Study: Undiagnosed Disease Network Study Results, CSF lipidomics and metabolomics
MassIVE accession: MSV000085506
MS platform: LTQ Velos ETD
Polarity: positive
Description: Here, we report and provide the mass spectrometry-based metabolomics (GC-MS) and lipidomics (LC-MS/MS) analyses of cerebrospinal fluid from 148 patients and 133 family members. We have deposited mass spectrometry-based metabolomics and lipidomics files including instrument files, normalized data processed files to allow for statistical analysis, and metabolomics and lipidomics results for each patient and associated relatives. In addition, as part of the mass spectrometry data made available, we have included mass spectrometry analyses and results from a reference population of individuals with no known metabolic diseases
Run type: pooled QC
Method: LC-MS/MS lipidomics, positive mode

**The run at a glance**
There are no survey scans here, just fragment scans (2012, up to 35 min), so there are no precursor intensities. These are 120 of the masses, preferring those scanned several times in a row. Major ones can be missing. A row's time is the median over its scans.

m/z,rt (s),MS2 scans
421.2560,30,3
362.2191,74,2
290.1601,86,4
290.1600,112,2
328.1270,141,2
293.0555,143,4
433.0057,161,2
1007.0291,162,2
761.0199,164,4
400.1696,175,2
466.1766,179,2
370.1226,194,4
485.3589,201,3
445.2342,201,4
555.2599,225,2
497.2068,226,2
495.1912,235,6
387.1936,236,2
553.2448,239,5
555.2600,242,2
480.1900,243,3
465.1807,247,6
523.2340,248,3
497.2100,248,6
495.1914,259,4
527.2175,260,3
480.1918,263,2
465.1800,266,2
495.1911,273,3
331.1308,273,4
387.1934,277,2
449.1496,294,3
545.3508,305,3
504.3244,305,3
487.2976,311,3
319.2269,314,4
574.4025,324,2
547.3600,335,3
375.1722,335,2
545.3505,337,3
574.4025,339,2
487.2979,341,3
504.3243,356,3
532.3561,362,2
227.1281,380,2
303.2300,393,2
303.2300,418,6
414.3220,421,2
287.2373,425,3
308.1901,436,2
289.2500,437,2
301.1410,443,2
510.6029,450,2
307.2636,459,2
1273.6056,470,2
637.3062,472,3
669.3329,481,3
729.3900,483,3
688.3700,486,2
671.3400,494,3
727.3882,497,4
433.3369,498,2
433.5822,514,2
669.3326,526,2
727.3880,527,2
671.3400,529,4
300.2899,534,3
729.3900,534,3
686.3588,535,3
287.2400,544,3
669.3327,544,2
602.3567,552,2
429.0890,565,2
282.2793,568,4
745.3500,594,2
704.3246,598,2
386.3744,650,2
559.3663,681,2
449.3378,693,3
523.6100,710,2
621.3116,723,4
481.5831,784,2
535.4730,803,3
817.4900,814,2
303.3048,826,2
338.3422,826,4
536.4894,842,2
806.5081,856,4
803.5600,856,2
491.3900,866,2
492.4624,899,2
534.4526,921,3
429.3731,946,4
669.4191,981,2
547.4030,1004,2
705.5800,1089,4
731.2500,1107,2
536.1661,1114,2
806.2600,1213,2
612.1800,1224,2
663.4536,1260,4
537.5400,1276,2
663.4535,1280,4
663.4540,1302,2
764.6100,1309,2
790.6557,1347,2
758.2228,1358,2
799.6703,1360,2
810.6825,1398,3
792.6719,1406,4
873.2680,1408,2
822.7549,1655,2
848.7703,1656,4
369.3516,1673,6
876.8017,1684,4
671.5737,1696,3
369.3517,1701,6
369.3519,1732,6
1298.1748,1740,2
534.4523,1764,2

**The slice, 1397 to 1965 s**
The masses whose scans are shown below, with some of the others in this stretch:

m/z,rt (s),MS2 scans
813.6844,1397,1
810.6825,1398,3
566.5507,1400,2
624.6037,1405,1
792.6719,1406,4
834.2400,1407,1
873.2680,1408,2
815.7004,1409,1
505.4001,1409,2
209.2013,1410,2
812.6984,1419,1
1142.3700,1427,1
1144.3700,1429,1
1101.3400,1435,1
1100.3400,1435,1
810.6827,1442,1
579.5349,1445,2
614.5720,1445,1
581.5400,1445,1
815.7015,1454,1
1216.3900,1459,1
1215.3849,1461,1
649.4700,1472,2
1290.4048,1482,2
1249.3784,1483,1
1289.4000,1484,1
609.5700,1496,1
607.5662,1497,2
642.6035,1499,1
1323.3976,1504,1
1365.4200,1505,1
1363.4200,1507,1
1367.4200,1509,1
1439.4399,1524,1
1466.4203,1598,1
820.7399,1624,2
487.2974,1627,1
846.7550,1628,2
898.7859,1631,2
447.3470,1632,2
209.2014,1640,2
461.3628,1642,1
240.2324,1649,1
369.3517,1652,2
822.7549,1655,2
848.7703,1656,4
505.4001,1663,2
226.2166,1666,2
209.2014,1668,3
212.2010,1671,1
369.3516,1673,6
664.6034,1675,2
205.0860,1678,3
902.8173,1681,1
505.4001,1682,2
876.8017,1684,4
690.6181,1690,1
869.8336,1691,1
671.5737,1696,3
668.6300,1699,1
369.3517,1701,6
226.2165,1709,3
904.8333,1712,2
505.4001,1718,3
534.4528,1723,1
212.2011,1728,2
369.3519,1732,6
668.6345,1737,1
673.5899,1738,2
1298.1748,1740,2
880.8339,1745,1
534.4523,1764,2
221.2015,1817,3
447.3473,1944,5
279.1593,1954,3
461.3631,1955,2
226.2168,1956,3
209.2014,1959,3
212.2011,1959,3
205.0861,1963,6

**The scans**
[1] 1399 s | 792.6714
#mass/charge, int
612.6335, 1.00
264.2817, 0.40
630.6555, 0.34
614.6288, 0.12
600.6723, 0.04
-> Best ion formula, uncertain: C48H90NO7+. A better scan would help confirm this.

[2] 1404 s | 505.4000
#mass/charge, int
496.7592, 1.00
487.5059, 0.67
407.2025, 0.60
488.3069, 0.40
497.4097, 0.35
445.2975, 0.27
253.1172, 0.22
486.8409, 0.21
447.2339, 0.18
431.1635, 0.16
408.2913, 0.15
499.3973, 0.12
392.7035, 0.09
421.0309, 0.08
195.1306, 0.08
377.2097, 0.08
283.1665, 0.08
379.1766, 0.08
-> Best ion formula, uncertain: C30H53N2O4+. A better scan would help confirm this.

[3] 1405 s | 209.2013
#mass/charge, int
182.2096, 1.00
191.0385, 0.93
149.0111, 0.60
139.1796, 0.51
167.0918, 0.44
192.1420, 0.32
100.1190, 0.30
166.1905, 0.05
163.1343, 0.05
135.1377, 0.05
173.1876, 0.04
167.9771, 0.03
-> Ion formula C13H25N2+; adduct and structure open. A better scan would help confirm this.

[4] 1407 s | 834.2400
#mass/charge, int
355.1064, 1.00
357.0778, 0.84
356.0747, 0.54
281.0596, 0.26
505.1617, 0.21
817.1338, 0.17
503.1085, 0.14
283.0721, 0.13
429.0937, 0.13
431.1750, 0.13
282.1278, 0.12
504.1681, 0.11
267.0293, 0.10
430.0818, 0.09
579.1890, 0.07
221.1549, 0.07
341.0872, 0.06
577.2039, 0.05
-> Reads as siloxane background ion. A better scan would help confirm this. Confidence 0.93.

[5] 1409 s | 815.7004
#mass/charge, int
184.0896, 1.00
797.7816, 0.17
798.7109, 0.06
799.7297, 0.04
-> A weak lead: SM 42:1;O2, C47H95N2O6P, [M+H]+. A better scan would help confirm this. Confidence 0.67.

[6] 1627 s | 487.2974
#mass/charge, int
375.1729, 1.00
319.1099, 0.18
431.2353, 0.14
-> [M+H]+ of C29H43O4P; best candidate, uncertain: CC(C)(C)c1cc2c(c(C(C)(C)C)c1)OP(=O)(O)Oc1c(cc(C(C)(C)C)cc1C(C)(C)C)C2. Confidence 0.54.
Peak formulas, by exact mass: 431.2353 = C25H36O4P+ (loss of C4H8); 375.1729 = C21H28O4P+; 319.1099 = C17H20O4P+
Ranked candidates for C29H43O4P [M+H]+: 0.54 CC(C)(C)c1cc2c(c(C(C)(C)C)c1)OP(=O)(O)Oc1c(cc(C(C)(C)C)cc1C(C)(C)C)C2; 0.04 CC(C)(C)c1ccc2c(C(C)(C)C)c1Cc1c(C(C)(C)C)ccc(c1C(C)(C)C)OP(=O)(O)O2; 0.04 COP1(=O)Oc2c(cc(C(C)(C)C)cc2C(C)(C)C)-c2cc(C(C)(C)C)cc(C(C)(C)C)c2O1; 0.04 CC(C)(C)c1cc2c(c(C(C)(C)C)c1)Cc1c(cc(C(C)(C)C)cc1C(C)(C)C)OP(=O)(O)O2; 0.34 something else

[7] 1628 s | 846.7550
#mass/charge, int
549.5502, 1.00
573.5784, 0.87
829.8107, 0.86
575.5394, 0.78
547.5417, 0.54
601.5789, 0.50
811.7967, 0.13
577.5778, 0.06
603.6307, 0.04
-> Ion formula C53H100NO6+; adduct and structure open. A better scan would help confirm this.

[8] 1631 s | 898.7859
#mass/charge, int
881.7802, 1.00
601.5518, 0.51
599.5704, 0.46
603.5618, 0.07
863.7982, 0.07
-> Ion formula C57H104NO6+; adduct and structure open. A better scan would help confirm this.

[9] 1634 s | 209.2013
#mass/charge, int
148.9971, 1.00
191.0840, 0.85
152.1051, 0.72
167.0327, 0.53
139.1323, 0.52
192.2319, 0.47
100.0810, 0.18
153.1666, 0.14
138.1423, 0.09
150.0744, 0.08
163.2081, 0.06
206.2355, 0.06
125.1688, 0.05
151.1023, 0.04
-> Best ion formula, uncertain: C13H25N2+. A better scan would help confirm this.

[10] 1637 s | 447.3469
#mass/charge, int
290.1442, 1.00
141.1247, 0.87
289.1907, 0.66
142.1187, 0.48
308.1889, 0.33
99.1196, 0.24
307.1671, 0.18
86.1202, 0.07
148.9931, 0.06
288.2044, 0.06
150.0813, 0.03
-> Best ion formula, uncertain: C28H47O4+. A better scan would help confirm this. Much of the strong signal is not assigned to this ion.

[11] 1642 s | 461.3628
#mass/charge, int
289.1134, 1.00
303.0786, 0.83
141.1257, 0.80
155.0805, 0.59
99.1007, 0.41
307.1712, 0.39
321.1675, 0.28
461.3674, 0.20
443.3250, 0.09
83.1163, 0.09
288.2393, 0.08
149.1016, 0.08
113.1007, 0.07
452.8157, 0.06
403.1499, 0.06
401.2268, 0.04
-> Best ion formula, uncertain: C29H49O4+. Another ion of the same compound would help confirm this. Much of the strong signal is not assigned to this ion.

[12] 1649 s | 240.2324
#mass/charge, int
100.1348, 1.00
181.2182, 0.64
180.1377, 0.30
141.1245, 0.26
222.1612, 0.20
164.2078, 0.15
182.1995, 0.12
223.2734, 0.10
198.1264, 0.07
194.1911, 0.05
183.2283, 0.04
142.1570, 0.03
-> Best ion formula, uncertain: C15H30NO+. A better scan would help confirm this.

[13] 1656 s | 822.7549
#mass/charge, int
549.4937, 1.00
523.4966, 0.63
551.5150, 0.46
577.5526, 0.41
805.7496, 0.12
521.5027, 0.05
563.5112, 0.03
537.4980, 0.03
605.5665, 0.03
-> Ion formula C51H100NO6+; adduct and structure open. A better scan would help confirm this.

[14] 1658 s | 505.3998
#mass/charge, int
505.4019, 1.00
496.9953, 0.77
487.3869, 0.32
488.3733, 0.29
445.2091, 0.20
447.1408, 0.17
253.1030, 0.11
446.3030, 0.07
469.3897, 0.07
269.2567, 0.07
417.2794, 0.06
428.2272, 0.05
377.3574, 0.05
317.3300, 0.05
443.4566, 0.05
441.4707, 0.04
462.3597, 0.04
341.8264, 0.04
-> Best ion formula, uncertain: C30H53N2O4+.

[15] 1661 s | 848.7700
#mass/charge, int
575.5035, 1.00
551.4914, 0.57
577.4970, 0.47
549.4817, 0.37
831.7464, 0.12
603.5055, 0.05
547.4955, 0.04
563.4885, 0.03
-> Ion formula C53H102NO6+; adduct and structure open. Confidence 1.00.
Peak formulas, by exact mass: 831.7464 = C53H99O6+ (loss of NH3); 575.5035 = C37H67O4+; 547.4955 = C32H67O6+

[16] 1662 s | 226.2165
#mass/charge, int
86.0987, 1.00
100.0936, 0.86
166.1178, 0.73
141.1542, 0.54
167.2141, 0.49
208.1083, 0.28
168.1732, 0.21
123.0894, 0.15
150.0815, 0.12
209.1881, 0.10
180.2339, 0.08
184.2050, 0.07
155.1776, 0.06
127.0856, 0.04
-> Best ion formula, uncertain: C14H28NO+. A better scan would help confirm this. Much of the strong signal is not assigned to this ion.

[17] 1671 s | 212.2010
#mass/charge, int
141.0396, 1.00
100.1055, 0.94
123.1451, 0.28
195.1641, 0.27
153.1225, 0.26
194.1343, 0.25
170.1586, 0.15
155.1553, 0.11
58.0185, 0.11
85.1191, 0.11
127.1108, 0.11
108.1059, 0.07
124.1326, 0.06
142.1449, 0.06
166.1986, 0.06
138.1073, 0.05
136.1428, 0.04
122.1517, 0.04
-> Best ion formula, uncertain: C13H26NO+. Much of the strong signal is not assigned to this ion.

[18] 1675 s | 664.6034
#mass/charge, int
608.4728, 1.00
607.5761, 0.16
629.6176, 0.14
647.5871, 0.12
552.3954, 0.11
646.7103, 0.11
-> Best ion formula, uncertain: C45H78NO2+. Much of the strong signal is not assigned to this ion.

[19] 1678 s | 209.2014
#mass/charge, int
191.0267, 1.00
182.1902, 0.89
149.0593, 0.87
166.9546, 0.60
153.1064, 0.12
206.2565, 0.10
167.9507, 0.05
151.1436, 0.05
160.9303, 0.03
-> Ion formula C13H25N2+; adduct and structure open. A better scan would help confirm this.

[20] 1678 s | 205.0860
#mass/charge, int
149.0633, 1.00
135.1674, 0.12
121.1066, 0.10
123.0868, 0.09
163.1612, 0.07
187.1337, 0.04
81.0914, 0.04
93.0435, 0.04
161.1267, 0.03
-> Ion formula C12H13O3+; adduct and structure open. A better scan would help confirm this. Much of the strong signal is not assigned to this ion.

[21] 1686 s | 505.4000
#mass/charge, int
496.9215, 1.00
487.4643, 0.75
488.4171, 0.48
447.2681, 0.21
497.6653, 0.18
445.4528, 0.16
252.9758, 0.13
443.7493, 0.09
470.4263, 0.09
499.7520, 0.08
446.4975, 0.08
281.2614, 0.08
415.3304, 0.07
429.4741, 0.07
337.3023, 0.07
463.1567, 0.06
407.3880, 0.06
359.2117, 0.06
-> Best ion formula, uncertain: C30H53N2O4+. A better scan would help confirm this.

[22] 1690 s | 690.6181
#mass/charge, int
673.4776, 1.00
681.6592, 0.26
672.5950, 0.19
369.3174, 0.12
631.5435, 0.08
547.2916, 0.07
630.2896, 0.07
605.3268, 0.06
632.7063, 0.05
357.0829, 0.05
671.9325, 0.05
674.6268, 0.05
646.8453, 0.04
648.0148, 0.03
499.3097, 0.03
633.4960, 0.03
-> Best ion formula, uncertain: C47H80NO2+. A better scan would help confirm this.

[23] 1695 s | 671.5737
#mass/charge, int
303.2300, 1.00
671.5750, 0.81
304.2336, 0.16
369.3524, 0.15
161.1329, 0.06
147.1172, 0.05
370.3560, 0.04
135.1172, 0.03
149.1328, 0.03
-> A weak lead: CE 18:2, C45H76O2, [M+Na]+. Confidence 0.57.
Peak formulas, by exact mass: 671.5750 = precursor; 369.3524 = C27H45+; 303.2300 = C18H32NaO2+; 161.1329 = C12H17+; 147.1172 = C11H15+

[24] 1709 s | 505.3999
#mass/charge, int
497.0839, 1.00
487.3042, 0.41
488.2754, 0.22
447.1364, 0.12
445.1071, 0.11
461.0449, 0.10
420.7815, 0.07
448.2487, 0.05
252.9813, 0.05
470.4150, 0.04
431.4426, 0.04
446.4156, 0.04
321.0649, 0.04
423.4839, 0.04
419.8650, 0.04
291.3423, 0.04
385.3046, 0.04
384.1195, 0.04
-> Best ion formula, uncertain: C30H53N2O4+. A better scan would help confirm this.

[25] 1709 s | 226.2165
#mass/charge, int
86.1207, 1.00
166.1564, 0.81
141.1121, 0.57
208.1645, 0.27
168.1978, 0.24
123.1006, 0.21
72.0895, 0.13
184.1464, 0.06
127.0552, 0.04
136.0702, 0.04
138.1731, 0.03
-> Best ion formula, uncertain: C14H28NO+. A better scan would help confirm this. Much of the strong signal is not assigned to this ion.

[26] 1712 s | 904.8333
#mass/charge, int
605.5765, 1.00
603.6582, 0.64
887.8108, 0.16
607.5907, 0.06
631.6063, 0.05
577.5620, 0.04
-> Best ion formula, uncertain: C57H110NO6+. A better scan would help confirm this. Confidence 0.78.
Peak formulas, by exact mass: 887.8108 = C57H107O6+ (loss of NH3)

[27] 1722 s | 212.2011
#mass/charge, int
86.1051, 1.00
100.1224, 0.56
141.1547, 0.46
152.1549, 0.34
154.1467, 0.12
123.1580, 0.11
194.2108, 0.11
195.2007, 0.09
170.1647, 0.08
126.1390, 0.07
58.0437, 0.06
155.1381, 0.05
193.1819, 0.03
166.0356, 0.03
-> Best ion formula, uncertain: C13H26NO+. A better scan would help confirm this. Much of the strong signal is not assigned to this ion.

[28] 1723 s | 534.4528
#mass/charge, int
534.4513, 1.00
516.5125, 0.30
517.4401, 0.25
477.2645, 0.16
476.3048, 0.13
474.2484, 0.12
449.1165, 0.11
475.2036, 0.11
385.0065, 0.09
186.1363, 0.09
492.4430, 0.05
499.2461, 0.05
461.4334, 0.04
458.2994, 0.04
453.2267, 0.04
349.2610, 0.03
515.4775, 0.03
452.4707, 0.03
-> Best ion formula, uncertain: C33H60NO4+. A better scan would help confirm this.

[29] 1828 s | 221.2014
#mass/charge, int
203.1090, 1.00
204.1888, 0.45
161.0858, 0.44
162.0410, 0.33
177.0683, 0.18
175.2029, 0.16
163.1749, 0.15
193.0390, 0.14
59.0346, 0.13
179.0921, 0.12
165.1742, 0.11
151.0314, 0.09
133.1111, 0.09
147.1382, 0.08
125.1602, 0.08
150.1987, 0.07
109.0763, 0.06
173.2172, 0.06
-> By mass alone: 109.0763 C6H9N2+. No formula scored well. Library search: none.

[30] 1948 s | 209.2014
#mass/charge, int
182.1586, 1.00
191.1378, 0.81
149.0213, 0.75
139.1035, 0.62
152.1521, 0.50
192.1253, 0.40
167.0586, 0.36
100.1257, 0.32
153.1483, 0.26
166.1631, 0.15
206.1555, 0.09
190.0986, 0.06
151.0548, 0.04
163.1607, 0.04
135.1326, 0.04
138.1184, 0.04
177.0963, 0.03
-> Best ion formula, uncertain: C13H25N2+. A better scan would help confirm this.

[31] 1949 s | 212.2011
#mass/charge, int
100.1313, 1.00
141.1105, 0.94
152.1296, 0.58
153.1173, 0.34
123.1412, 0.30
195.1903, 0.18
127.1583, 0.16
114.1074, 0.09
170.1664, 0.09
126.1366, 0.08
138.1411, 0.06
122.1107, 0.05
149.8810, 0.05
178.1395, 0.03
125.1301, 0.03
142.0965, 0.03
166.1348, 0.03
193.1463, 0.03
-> Best ion formula, uncertain: C13H26NO+. A better scan would help confirm this. Much of the strong signal is not assigned to this ion.

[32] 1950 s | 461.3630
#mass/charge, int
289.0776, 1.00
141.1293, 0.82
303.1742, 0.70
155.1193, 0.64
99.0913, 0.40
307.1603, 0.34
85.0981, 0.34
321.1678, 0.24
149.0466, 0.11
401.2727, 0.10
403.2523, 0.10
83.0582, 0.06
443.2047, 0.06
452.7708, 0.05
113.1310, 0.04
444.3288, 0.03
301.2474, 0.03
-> Best ion formula, uncertain: C29H49O4+. A better scan would help confirm this. Much of the strong signal is not assigned to this ion.

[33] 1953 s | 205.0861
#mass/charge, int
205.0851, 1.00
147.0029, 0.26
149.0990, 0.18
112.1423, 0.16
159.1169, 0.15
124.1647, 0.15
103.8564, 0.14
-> Ion formula C12H13O3+; adduct and structure open. A better scan would help confirm this.

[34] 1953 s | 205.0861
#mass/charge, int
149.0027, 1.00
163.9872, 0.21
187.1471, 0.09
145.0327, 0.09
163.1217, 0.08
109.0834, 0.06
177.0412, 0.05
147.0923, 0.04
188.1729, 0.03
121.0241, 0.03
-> Best ion formula, uncertain: C12H13O3+. A better scan would help confirm this. Much of the strong signal is not assigned to this ion.

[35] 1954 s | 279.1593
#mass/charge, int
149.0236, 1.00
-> C16H23O4+; most likely C16H22O4 as [M+H]+. No structure assigned. Confidence 0.77.
Peak formulas, by exact mass: 149.0236 = C8H5O3+
Ranked candidates for C16H22O4 [M+H]+: 0.27 Dibutyl phthalate, CCCCOC(=O)c1ccccc1C(=O)OCCCC; 0.06 Diisobutyl phthalate, CC(C)COC(=O)c1ccccc1C(=O)OCC(C)C; 0.05 Octyl hydrogen phthalate, CCCCCCCCOC(=O)c1ccccc1C(=O)O; 0.62 something else

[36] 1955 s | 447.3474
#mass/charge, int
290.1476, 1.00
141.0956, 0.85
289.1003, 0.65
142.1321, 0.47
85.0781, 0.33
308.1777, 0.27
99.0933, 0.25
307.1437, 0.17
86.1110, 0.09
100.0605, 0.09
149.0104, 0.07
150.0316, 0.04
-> Best ion formula, uncertain: C28H47O4+. A better scan would help confirm this. Much of the strong signal is not assigned to this ion.

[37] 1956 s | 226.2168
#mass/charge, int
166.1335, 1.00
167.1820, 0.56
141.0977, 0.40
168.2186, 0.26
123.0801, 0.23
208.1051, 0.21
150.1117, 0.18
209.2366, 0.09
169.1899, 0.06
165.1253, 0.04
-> Best ion formula, uncertain: C14H28NO+. A better scan would help confirm this. Much of the strong signal is not assigned to this ion.

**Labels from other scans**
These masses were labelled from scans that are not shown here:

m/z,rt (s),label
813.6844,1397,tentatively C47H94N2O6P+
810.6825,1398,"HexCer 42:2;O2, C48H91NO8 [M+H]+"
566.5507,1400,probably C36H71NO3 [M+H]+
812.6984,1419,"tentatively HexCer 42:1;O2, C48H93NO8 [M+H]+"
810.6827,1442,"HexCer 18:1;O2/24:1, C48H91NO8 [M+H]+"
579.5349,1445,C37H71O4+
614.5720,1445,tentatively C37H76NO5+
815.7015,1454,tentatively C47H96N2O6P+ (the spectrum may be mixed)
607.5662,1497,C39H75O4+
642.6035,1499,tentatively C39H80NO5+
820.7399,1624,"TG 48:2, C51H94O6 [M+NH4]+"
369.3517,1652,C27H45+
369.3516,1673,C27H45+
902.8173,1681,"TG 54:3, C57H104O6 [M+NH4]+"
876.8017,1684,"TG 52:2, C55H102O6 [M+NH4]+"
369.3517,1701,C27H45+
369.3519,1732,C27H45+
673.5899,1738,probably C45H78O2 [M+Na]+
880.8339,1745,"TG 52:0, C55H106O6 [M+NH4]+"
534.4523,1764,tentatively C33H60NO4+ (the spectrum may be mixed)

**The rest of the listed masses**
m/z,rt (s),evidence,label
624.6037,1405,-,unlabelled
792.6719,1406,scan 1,tentatively C48H90NO7+
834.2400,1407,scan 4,probably a siloxane background ion
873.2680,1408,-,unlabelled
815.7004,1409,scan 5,"tentatively SM 42:1;O2, C47H95N2O6P [M+H]+"
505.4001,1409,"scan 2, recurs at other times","tentatively C30H53N2O4+ (perhaps background, or a peak's tail)"
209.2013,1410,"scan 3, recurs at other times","probably C13H25N2+ (perhaps background, or a peak's tail)"
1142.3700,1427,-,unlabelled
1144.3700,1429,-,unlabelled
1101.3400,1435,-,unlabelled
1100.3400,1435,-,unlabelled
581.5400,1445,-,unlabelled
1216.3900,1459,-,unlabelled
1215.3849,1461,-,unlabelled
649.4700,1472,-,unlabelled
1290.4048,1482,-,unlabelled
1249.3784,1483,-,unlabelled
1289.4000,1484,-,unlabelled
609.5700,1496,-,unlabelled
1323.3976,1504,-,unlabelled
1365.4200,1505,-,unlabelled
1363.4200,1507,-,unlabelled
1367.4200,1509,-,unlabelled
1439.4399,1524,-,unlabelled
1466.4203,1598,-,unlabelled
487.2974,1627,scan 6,"tentatively CC(C)(C)c1cc2c(c(C(C)(C)C)c1)OP(=O)(O)Oc1c(cc(C(C)(C)C)cc1C(C)(C)C)C2, C29H43O4P [M+H]+, usually a lab contaminant"
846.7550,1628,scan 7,probably C53H100NO6+
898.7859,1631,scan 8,probably C57H104NO6+
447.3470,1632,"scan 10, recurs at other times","tentatively C28H47O4+ (the spectrum may be mixed) (perhaps background, or a peak's tail)"
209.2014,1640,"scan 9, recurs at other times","tentatively C13H25N2+ (perhaps background, or a peak's tail)"
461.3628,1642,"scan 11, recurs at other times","tentatively C29H49O4+ (the spectrum may be mixed) (perhaps background, or a peak's tail)"
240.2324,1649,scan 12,tentatively C15H30NO+
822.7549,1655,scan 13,probably C51H100NO6+
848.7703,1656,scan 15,C53H102NO6+
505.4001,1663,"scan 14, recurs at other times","tentatively C30H53N2O4+ (perhaps background, or a peak's tail)"
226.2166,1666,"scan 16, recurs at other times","tentatively C14H28NO+ (the spectrum may be mixed) (perhaps background, or a peak's tail)"
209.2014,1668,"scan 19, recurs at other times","probably C13H25N2+ (perhaps background, or a peak's tail)"
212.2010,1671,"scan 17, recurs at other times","tentatively C13H26NO+ (the spectrum may be mixed) (perhaps background, or a peak's tail)"
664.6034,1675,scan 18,tentatively C45H78NO2+ (the spectrum may be mixed)
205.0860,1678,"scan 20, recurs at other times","probably C12H13O3+ (the spectrum may be mixed) (perhaps background, or a peak's tail)"
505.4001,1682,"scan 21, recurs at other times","tentatively C30H53N2O4+ (perhaps background, or a peak's tail)"
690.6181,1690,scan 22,tentatively C47H80NO2+
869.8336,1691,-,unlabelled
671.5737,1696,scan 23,"tentatively CE 18:2, C45H76O2 [M+Na]+"
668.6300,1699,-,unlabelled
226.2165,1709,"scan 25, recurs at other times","tentatively C14H28NO+ (the spectrum may be mixed) (perhaps background, or a peak's tail)"
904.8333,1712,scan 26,tentatively C57H110NO6+
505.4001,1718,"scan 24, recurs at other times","tentatively C30H53N2O4+ (perhaps background, or a peak's tail)"
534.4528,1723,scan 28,tentatively C33H60NO4+
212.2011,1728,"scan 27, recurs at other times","tentatively C13H26NO+ (the spectrum may be mixed) (perhaps background, or a peak's tail)"
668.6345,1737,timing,probably [M+NH4]+ of the molecule that gives 673.5899 (C45H78O2)
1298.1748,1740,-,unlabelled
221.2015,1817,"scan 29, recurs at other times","unlabelled (perhaps background, or a peak's tail)"
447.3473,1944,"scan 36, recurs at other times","tentatively C28H47O4+ (the spectrum may be mixed) (perhaps background, or a peak's tail)"
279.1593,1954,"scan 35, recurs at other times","probably C16H22O4 [M+H]+ (perhaps background, or a peak's tail)"
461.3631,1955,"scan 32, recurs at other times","tentatively C29H49O4+ (the spectrum may be mixed) (perhaps background, or a peak's tail)"
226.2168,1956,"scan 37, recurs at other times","tentatively C14H28NO+ (the spectrum may be mixed) (perhaps background, or a peak's tail)"
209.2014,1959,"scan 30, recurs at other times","tentatively C13H25N2+ (perhaps background, or a peak's tail)"
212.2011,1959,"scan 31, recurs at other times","tentatively C13H26NO+ (the spectrum may be mixed) (perhaps background, or a peak's tail)"
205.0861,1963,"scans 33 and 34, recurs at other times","probably C12H13O3+ (perhaps background, or a peak's tail)"

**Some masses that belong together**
- At 1738 s, 2 masses probably come from one molecule, C45H78O2: 673.5899 [M+Na]+ and 668.6345 [M+NH4]+.